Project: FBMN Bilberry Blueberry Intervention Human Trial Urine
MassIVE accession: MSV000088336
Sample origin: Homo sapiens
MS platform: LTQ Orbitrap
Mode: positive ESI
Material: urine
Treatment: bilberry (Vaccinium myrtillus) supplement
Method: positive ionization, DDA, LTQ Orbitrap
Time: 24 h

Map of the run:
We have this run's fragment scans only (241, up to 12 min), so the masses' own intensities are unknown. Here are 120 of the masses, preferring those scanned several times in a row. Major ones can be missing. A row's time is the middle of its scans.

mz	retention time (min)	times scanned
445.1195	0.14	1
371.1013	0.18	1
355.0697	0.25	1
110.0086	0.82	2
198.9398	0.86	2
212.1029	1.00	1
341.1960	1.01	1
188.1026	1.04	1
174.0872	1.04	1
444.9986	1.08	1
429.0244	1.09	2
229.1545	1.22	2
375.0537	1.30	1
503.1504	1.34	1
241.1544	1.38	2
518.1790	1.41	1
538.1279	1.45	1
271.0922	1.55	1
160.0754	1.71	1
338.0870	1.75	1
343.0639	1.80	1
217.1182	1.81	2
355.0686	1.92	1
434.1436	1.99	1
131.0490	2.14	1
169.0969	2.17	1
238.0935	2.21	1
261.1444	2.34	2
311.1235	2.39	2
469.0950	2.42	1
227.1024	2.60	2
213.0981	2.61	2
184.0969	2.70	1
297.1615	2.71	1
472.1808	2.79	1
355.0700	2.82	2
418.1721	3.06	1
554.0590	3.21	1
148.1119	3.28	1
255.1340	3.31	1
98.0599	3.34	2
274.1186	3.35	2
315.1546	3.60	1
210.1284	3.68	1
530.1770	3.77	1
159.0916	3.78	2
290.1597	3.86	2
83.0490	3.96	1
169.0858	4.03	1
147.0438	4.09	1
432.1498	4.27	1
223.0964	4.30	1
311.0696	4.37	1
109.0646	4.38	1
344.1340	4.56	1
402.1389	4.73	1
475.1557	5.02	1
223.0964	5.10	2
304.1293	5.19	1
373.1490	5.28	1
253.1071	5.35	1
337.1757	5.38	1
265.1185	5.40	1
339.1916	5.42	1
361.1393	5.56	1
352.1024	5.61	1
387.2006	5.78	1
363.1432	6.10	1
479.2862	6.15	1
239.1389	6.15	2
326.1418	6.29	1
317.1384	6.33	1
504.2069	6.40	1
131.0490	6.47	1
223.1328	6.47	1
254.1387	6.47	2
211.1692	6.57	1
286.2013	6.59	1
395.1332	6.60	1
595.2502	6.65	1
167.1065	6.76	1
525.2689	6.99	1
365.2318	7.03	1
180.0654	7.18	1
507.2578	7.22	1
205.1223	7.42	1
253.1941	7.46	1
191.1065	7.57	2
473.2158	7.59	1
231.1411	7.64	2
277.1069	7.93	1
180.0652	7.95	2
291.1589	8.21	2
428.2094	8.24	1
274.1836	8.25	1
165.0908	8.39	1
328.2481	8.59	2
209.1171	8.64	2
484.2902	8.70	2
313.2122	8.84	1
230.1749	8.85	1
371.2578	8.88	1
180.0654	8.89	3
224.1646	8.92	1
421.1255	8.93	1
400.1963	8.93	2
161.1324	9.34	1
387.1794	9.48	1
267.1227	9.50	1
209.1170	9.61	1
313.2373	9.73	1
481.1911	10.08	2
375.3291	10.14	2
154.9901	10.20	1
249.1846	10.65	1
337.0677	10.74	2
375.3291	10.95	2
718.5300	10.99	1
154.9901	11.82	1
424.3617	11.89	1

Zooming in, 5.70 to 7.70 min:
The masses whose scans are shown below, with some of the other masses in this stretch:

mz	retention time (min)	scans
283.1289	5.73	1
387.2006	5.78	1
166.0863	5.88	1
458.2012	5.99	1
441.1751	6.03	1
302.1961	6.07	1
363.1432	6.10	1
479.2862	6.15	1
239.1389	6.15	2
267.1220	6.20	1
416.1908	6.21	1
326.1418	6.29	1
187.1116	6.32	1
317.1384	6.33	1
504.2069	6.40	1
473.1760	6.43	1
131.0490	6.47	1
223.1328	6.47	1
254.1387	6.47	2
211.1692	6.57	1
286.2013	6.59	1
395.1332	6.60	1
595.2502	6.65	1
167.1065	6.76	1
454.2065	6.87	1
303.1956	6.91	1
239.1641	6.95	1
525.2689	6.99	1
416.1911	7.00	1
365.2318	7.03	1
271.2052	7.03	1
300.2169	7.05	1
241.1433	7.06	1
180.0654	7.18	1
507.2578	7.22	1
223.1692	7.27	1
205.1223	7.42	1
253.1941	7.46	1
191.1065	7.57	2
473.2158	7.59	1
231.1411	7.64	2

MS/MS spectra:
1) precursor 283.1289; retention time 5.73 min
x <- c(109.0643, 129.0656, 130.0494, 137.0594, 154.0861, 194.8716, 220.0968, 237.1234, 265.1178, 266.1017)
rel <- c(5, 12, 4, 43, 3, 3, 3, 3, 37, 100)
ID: Ion C13H19N2O5+, likely [M+H]+ of C13H18N2O5; structure open. (p = 0.93). Likely class: Carboxylic acids and derivatives.
Assigned peaks: 109.0643 C7H9O+ | 129.0656 C5H9N2O2+ | 130.0494 C5H8NO3+ | 137.0594 C8H9O2+ | 265.1178 C13H17N2O4+ (H2O lost) | 266.1017 C13H16NO5+ (NH3 lost)

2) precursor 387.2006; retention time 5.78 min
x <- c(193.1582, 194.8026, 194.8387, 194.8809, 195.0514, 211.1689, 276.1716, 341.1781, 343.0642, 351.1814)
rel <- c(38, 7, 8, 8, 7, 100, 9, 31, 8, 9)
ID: Ion C19H31O8+, likely [M+H]+ of C19H30O8; structure open. (p = 0.80).
Assigned peaks: 193.1582 C13H21O+ | 211.1689 C13H23O2+

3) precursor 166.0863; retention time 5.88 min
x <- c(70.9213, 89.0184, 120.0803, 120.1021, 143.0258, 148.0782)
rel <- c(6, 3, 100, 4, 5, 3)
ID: Ion C9H12NO2+, likely [M+H]+ of C9H11NO2; structure open. (p = 0.99).
Possible structures for C9H11NO2 [M+H]+ (probability): Phenylalanine, NC(Cc1ccccc1)C(=O)O, p=26% | Atrolactamide, CC(O)(C(N)=O)c1ccccc1, p=6% | not listed, p=68%
Assigned peaks: 120.0803 C8H10N+ (CH2O2 lost)

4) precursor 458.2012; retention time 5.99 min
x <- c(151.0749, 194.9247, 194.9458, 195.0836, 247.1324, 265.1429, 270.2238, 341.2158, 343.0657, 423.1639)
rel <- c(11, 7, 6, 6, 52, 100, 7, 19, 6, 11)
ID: Ion C21H32NO10+, likely [M+NH4]+ of C21H28O10; structure open. A better scan would help confirm this. (p = 0.71).
Assigned peaks: 151.0749 C9H11O2+ | 247.1324 C15H19O3+ | 265.1429 C15H21O4+ | 343.0657 C14H15O10+ | 423.1639 C21H27O9+ (H2O + NH3 lost)

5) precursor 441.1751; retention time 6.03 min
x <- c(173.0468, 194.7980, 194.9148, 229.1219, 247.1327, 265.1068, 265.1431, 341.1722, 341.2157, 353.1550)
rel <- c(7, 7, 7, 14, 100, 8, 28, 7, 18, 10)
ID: Elutes with scan 4, and the two masses fit one molecule, C21H28O10, as [M+NH4]+ there and [M+H]+ here. The ion is then C21H29O10+.
Assigned peaks: 229.1219 C15H17O2+ | 247.1327 C15H19O3+ | 265.1068 C14H17O5+ | 265.1431 C15H21O4+

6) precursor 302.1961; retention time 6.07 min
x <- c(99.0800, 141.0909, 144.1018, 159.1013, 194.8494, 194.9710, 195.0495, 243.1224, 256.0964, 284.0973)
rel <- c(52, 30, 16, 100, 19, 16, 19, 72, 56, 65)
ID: Tentatively the lipid CAR 8:1;O (C15H27NO5, [M+H]+). A better scan would help confirm this. (p = 0.53).
Assigned peaks: 99.0800 C6H11O+ | 141.0909 C8H13O2+ | 144.1018 C7H14NO2+ | 159.1013 C8H15O3+ | 243.1224 C12H19O5+ (C3H9N lost)

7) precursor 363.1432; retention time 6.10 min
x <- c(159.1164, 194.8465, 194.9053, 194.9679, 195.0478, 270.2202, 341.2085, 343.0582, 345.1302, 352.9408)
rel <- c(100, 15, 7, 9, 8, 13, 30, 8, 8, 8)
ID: Tentative composition C19H23O7+. (p = 0.83).
Assigned peaks: 159.1164 C12H15+

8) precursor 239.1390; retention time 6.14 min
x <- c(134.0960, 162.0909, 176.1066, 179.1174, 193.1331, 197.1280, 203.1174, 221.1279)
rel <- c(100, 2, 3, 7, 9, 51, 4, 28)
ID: Ion C12H19N2O3+, likely [M+H]+ of C12H18N2O3; structure open. (p = 0.97). Likely class: Carboxylic acids and derivatives.
Possible structures for C12H18N2O3 [M+H]+ (probability): CC(=O)NC(CCCCn1cccc1)C(=O)O (in silico), p=13% | CC(=O)c1cccn1CCCCC(N)C(=O)O (in silico), p=6% | not listed, p=81%
Assigned peaks: 134.0960 C9H12N+ | 179.1174 C10H15N2O+ (C2H4O2 lost) | 193.1331 C11H17N2O+ (CH2O2 lost) | 197.1280 C10H17N2O2+ (C2H2O lost) | 221.1279 C12H17N2O2+ (H2O lost)

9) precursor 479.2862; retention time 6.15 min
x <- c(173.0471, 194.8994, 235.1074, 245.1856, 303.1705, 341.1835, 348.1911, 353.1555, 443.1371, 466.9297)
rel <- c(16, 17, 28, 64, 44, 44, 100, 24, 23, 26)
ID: Tentative composition C24H39N4O6+. (p = 0.81).
Assigned peaks: 173.0471 C10H7NO2+• | 235.1074 C12H15N2O3+ | 245.1856 C12H25N2O3+ | 303.1705 C17H23N2O3+ | 341.1835 C17H27NO6+• | 348.1911 C18H26N3O4+

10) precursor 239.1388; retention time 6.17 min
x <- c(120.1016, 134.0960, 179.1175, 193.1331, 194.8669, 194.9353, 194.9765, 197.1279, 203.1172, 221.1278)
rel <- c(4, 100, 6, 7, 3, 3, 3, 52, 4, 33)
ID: Ion C12H19N2O3+, likely [M+H]+ of C12H18N2O3; structure open. (p = 0.92). Likely class: Carboxylic acids and derivatives.
Possible structures for C12H18N2O3 [M+H]+ (probability): CC(=O)NC(CCCCn1cccc1)C(=O)O (in silico), p=18% | not listed, p=82%
Assigned peaks: 134.0960 C9H12N+ | 179.1175 C10H15N2O+ (C2H4O2 lost) | 193.1331 C11H17N2O+ (CH2O2 lost) | 197.1279 C10H17N2O2+ (C2H2O lost) | 203.1172 C12H15N2O+ (2 H2O lost) | 221.1278 C12H17N2O2+ (H2O lost)

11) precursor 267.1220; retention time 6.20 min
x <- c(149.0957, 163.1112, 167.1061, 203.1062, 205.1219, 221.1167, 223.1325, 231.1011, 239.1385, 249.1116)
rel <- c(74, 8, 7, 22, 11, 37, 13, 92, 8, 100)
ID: Ion C14H19O5+, likely [M+H]+ of C14H18O5; structure open. (p = 0.86).
Assigned peaks: 149.0957 C10H13O+ | 163.1112 C11H15O+ | 167.1061 C10H15O2+ | 203.1062 C13H15O2+ (CH2O2 + H2O lost) | 205.1219 C13H17O2+ (CH2O3 lost) | 221.1167 C13H17O3+ (CH2O2 lost) | 223.1325 C13H19O3+ (CO2 lost) | 231.1011 C14H15O3+ (2 H2O lost) | 249.1116 C14H17O4+ (H2O lost)

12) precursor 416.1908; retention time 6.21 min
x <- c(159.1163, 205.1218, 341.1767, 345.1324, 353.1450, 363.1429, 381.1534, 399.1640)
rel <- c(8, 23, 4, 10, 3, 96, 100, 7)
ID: Ion C19H30NO9+, likely [M+NH4]+ of C19H26O9; structure open. (p = 0.90).
Assigned peaks: 159.1163 C12H15+ | 205.1218 C13H17O2+ | 345.1324 C19H21O6+ | 363.1429 C19H23O7+ (2 H2O + NH3 lost) | 381.1534 C19H25O8+ (H2O + NH3 lost) | 399.1640 C19H27O9+ (NH3 lost)

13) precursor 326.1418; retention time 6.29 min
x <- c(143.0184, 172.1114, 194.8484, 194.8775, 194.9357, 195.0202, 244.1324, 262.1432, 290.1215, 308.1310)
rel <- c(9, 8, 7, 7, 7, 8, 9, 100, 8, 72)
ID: Tentative composition C16H24NO4S+. (p = 0.54).
Assigned peaks: 172.1114 C12H14N+ | 244.1324 C15H18NO2+ | 262.1432 C15H20NO3+ (CH4OS lost) | 308.1310 C16H22NO3S+ (H2O lost)

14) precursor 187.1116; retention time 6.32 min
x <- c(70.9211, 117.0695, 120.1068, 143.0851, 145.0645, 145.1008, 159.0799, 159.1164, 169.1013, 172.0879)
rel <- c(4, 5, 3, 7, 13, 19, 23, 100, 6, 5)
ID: The ion is C13H15O+. (p = 0.99).
Assigned peaks: 117.0695 C9H9+ (C4H6O lost) | 143.0851 C11H11+ (C2H4O lost) | 145.0645 C10H9O+ (C3H6 lost) | 145.1008 C11H13+ (C2H2O lost) | 159.0799 C11H11O+ (C2H4 lost) | 159.1164 C12H15+ (CO lost) | 169.1013 C13H13+ (H2O lost)

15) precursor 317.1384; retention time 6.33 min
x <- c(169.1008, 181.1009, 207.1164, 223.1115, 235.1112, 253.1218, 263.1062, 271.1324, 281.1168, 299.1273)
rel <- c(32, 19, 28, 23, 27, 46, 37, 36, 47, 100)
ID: The ion is C18H21O5+. (p = 0.98).
Assigned peaks: 169.1008 C13H13+ | 181.1009 C14H13+ | 207.1164 C16H15+ | 223.1115 C16H15O+ (C2H6O4 lost) | 235.1112 C17H15O+ | 253.1218 C17H17O2+ (CH2O2 + H2O lost) | 263.1062 C18H15O2+ (3 H2O lost) | 271.1324 C17H19O3+ (CH2O2 lost) | 281.1168 C18H17O3+ (2 H2O lost) | 299.1273 C18H19O4+ (H2O lost)

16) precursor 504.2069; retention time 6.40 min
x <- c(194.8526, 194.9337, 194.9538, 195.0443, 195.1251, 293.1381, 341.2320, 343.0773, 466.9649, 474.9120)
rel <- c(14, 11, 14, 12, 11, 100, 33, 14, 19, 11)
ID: Tentative composition C22H34NO12+. (p = 0.81).
Assigned peaks: 195.0443 C13H7O2+ | 195.1251 C11H17NO2+• | 293.1381 C16H21O5+ | 341.2320 C19H33O5+

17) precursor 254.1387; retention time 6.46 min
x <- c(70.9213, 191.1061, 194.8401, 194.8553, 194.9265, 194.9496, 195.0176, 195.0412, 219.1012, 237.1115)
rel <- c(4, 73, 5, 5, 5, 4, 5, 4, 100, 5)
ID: Tentative composition C13H20NO4+. This ion alone may not settle the call. (p = 0.65).
Assigned peaks: 191.1061 C12H15O2+ (CH5NO2 lost) | 219.1012 C13H15O3+ (H2O + NH3 lost) | 237.1115 C13H17O4+ (NH3 lost)

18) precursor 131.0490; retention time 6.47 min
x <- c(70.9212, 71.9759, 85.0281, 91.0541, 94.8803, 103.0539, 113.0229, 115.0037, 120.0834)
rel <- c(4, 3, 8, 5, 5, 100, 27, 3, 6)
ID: Ion C9H7O+, likely [M+H]+ of C9H6O; structure open. (p = 0.95).
Possible structures for C9H8O2 [M+H-H2O]+ (probability): Cinnamic acid, O=C(O)C=Cc1ccccc1, p=16% | not listed, p=84%
Assigned peaks: 103.0539 C8H7+ (CO lost)

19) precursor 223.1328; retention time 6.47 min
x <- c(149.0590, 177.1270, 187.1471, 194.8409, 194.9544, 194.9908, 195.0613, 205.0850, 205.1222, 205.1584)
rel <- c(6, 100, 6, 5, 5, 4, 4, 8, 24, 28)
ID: The ion is C13H19O3+. (p = 0.98).
Assigned peaks: 149.0590 C9H9O2+ (C4H10O lost) | 177.1270 C12H17O+ (CH2O2 lost) | 205.1222 C13H17O2+ (H2O lost)

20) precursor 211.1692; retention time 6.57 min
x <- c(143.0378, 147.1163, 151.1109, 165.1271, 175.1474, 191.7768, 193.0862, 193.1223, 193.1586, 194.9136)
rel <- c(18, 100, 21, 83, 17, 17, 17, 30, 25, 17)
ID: The ion is C13H23O2+. (p = 0.96).
Assigned peaks: 147.1163 C11H15+ | 151.1109 C10H15O+ (C3H8O lost) | 165.1271 C11H17O+ (C2H6O lost) | 175.1474 C13H19+ (2 H2O lost) | 193.1586 C13H21O+ (H2O lost)

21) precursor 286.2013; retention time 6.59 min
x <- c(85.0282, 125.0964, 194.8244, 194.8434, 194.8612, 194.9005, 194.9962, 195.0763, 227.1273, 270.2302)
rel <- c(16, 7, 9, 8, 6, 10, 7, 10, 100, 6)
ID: The ion is C15H28NO4+. (p = 0.96).
Assigned peaks: 85.0282 C4H5O2+ | 125.0964 C8H13O+ | 227.1273 C12H19O4+ (C3H9N lost)

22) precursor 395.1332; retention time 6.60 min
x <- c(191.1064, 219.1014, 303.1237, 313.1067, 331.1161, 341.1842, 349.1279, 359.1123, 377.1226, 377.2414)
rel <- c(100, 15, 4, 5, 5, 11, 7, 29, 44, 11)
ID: The ion is C19H23O9+. (p = 0.98).
Assigned peaks: 191.1064 C12H15O2+ | 219.1014 C13H15O3+ | 313.1067 C18H17O5+ | 331.1161 C18H19O6+ (CH2O2 + H2O lost) | 349.1279 C18H21O7+ (CH2O2 lost) | 359.1123 C19H19O7+ (2 H2O lost) | 377.1226 C19H21O8+ (H2O lost)

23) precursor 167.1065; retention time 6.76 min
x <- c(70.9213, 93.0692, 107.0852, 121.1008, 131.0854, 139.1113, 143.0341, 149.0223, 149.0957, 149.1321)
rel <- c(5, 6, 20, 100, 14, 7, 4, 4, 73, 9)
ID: Ion C10H15O2+, likely [M+H]+ of C10H14O2; structure open. (p = 0.98). Likely class: Lactones.
Assigned peaks: 93.0692 C7H9+ (C3H6O2 lost) | 107.0852 C8H11+ (C2H4O2 lost) | 121.1008 C9H13+ (CH2O2 lost) | 131.0854 C10H11+ (2 H2O lost) | 139.1113 C9H15O+ (CO lost) | 149.0957 C10H13O+ (H2O lost)

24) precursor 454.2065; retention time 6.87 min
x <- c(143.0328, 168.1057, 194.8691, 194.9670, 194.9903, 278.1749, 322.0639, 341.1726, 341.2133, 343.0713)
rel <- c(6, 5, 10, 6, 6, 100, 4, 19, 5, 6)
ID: Tentative composition C22H32NO9+. (p = 0.80).
Assigned peaks: 143.0328 C6H7O4+ | 278.1749 C16H24NO3+ | 341.1726 C21H25O4+

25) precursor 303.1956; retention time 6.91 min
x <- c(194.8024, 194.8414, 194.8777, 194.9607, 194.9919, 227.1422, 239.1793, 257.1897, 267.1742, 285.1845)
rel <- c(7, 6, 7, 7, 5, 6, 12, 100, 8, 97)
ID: Tentative composition C19H27O3+. Possibly formed in the source. (p = 0.85).
Assigned peaks: 227.1422 C16H19O+ (C3H8O2 lost) | 239.1793 C18H23+ (CH2O2 + H2O lost) | 257.1897 C18H25O+ (CH2O2 lost) | 267.1742 C19H23O+ (2 H2O lost) | 285.1845 C19H25O2+ (H2O lost)

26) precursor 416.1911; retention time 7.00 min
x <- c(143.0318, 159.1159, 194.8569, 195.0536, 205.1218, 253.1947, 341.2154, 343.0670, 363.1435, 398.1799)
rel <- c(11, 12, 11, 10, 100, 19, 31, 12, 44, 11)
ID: Ion C19H30NO9+, likely [M+NH4]+ of C19H26O9; structure open. (p = 0.73).
Assigned peaks: 159.1159 C12H15+ | 205.1218 C13H17O2+ | 363.1435 C19H23O7+ (2 H2O + NH3 lost) | 398.1799 C19H28NO8+ (H2O lost)

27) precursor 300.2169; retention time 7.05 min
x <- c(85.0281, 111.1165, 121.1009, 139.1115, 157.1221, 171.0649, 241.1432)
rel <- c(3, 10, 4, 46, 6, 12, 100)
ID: The ion is C16H30NO4+. (p = 0.99). Likely class: Fatty Acyls.
Assigned peaks: 111.1165 C8H15+ | 139.1115 C9H15O+ | 157.1221 C9H17O2+ | 171.0649 C8H11O4+ | 241.1432 C13H21O4+ (C3H9N lost)

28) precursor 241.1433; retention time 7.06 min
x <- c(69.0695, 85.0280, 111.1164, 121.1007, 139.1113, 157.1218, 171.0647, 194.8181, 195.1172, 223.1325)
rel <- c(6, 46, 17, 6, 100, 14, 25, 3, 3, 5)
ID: The ion is C13H21O4+. (p = 0.98).
Assigned peaks: 69.0695 C5H9+ | 85.0280 C4H5O2+ | 111.1164 C8H15+ | 121.1007 C9H13+ | 139.1113 C9H15O+ | 157.1218 C9H17O2+ (C4H4O2 lost) | 171.0647 C8H11O4+ (C5H10 lost) | 223.1325 C13H19O3+ (H2O lost)

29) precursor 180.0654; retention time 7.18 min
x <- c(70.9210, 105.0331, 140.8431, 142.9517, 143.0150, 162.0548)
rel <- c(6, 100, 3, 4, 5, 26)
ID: Best structure, with high confidence: Hippuric acid, O=C(O)CNC(=O)c1ccccc1 (C9H9NO3, [M+H]+). (p = 0.91). Likely class: Benzene and substituted derivatives.
Possible structures for C9H9NO3 [M+H]+ (probability): Hippuric acid, O=C(O)CNC(=O)c1ccccc1, p=91% | not listed, p=9%
Assigned peaks: 105.0331 C7H5O+ benzoyl | 162.0548 C9H8NO2+ (H2O lost)

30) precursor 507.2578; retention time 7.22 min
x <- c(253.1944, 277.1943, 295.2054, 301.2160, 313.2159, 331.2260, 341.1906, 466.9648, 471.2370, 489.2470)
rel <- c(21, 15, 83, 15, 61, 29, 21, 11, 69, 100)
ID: Tentative composition C27H39O9+. (p = 0.67).
Assigned peaks: 253.1944 C19H25+ | 277.1943 C21H25+ | 295.2054 C21H27O+ | 301.2160 C20H29O2+ | 313.2159 C21H29O2+ | 331.2260 C21H31O3+ | 471.2370 C27H35O7+ (2 H2O lost) | 489.2470 C27H37O8+ (H2O lost)

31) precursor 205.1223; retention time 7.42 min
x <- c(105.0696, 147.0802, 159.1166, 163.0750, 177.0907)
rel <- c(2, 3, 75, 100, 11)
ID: The ion is C13H17O2+. (p = 1.00). Likely class: Phenylpropanoic acids.
Assigned peaks: 159.1166 C12H15+ (CH2O2 lost) | 163.0750 C10H11O2+ (C3H6 lost) | 177.0907 C11H13O2+ (C2H4 lost)

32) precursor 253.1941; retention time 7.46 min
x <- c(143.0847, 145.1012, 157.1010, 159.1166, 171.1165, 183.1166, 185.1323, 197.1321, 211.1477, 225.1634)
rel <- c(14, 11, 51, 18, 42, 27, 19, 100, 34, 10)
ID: The ion is C19H25+. (p = 1.00).
Assigned peaks: 143.0847 C11H11+ | 145.1012 C11H13+ | 157.1010 C12H13+ (C7H12 lost) | 159.1166 C12H15+ (C7H10 lost) | 171.1165 C13H15+ (C6H10 lost) | 183.1166 C14H15+ (C5H10 lost) | 185.1323 C14H17+ (C5H8 lost) | 197.1321 C15H17+ (C4H8 lost) | 211.1477 C16H19+ (C3H6 lost) | 225.1634 C17H21+ (C2H4 lost)

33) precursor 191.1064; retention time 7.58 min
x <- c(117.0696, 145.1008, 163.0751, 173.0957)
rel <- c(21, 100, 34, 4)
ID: Ion C12H15O2+, likely [M+H]+ of C12H14O2; structure open. (p = 0.80).
Assigned peaks: 117.0696 C9H9+ (C3H6O2 lost) | 145.1008 C11H13+ (CH2O2 lost) | 163.0751 C10H11O2+ (C2H4 lost)

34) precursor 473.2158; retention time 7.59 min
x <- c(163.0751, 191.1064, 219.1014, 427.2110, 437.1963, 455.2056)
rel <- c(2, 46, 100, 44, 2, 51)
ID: Tentative composition C26H33O8+. (p = 0.69).
Assigned peaks: 191.1064 C12H15O2+ | 219.1014 C13H15O3+ | 427.2110 C25H31O6+ (CH2O2 lost) | 455.2056 C26H31O7+ (H2O lost)

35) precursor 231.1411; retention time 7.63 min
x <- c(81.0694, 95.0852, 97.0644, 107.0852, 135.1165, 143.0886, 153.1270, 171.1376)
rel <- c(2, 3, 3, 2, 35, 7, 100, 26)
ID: The ion is C12H23O2S+. (p = 0.99).
Assigned peaks: 135.1165 C10H15+ | 143.0886 C8H15S+ (C4H8O2 lost) | 153.1270 C10H17O+ (C2H6OS lost) | 171.1376 C10H19O2+ (C2H4S lost)

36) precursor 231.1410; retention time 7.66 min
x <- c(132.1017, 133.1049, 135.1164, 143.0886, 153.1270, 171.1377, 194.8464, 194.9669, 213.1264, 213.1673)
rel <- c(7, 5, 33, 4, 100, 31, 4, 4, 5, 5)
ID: The ion is C12H23O2S+. (p = 0.99).
Assigned peaks: 133.1049 C7H17S+ (C5H6O2 lost) | 135.1164 C10H15+ | 153.1270 C10H17O+ (C2H6OS lost) | 171.1377 C10H19O2+ (C2H4S lost)

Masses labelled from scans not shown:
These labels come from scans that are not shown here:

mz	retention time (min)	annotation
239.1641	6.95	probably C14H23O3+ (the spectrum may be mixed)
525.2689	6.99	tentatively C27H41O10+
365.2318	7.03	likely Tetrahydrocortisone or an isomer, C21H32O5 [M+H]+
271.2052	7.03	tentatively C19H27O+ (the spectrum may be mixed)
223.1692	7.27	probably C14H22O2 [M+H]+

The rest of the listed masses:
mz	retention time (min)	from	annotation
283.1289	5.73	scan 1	probably C13H18N2O5 [M+H]+
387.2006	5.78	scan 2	probably C19H30O8 [M+H]+
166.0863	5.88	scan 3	probably C9H11NO2 [M+H]+
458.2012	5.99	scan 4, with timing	probably [M+NH4]+ of the molecule that gives 441.1751 (C21H28O10)
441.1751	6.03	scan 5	probably C21H28O10 [M+H]+
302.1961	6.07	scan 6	tentatively CAR 8:1;O, C15H27NO5 [M+H]+
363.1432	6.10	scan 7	tentatively C19H23O7+
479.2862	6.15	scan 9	tentatively C24H39N4O6+
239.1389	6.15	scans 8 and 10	probably C12H18N2O3 [M+H]+
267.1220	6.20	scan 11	probably C14H18O5 [M+H]+
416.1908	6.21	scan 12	probably C19H26O9 [M+NH4]+
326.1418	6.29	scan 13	tentatively C16H24NO4S+
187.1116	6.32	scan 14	C13H15O+
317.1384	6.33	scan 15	C18H21O5+
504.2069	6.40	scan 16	tentatively C22H34NO12+
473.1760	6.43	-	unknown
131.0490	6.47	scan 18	probably C9H6O [M+H]+
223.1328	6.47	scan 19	C13H19O3+
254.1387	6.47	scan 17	tentatively C13H20NO4+
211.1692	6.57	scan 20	C13H23O2+
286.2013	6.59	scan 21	C15H28NO4+
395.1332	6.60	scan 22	C19H23O9+
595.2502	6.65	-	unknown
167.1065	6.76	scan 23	probably C10H14O2 [M+H]+
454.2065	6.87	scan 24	tentatively C22H32NO9+
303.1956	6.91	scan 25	tentatively C19H27O3+
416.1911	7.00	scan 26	probably C19H26O9 [M+NH4]+
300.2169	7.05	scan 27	C16H30NO4+
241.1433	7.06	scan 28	C13H21O4+
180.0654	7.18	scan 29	Hippuric acid, C9H9NO3 [M+H]+
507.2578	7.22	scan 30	tentatively C27H39O9+
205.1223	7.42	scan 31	C13H17O2+
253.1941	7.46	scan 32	C19H25+
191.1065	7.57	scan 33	probably C12H14O2 [M+H]+
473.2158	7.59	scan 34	tentatively C26H33O8+
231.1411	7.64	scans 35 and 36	C12H23O2S+

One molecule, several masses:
- At 6.03 min, 2 masses probably come from one molecule, C21H28O10: 441.1751 [M+H]+ and 458.2012 [M+NH4]+.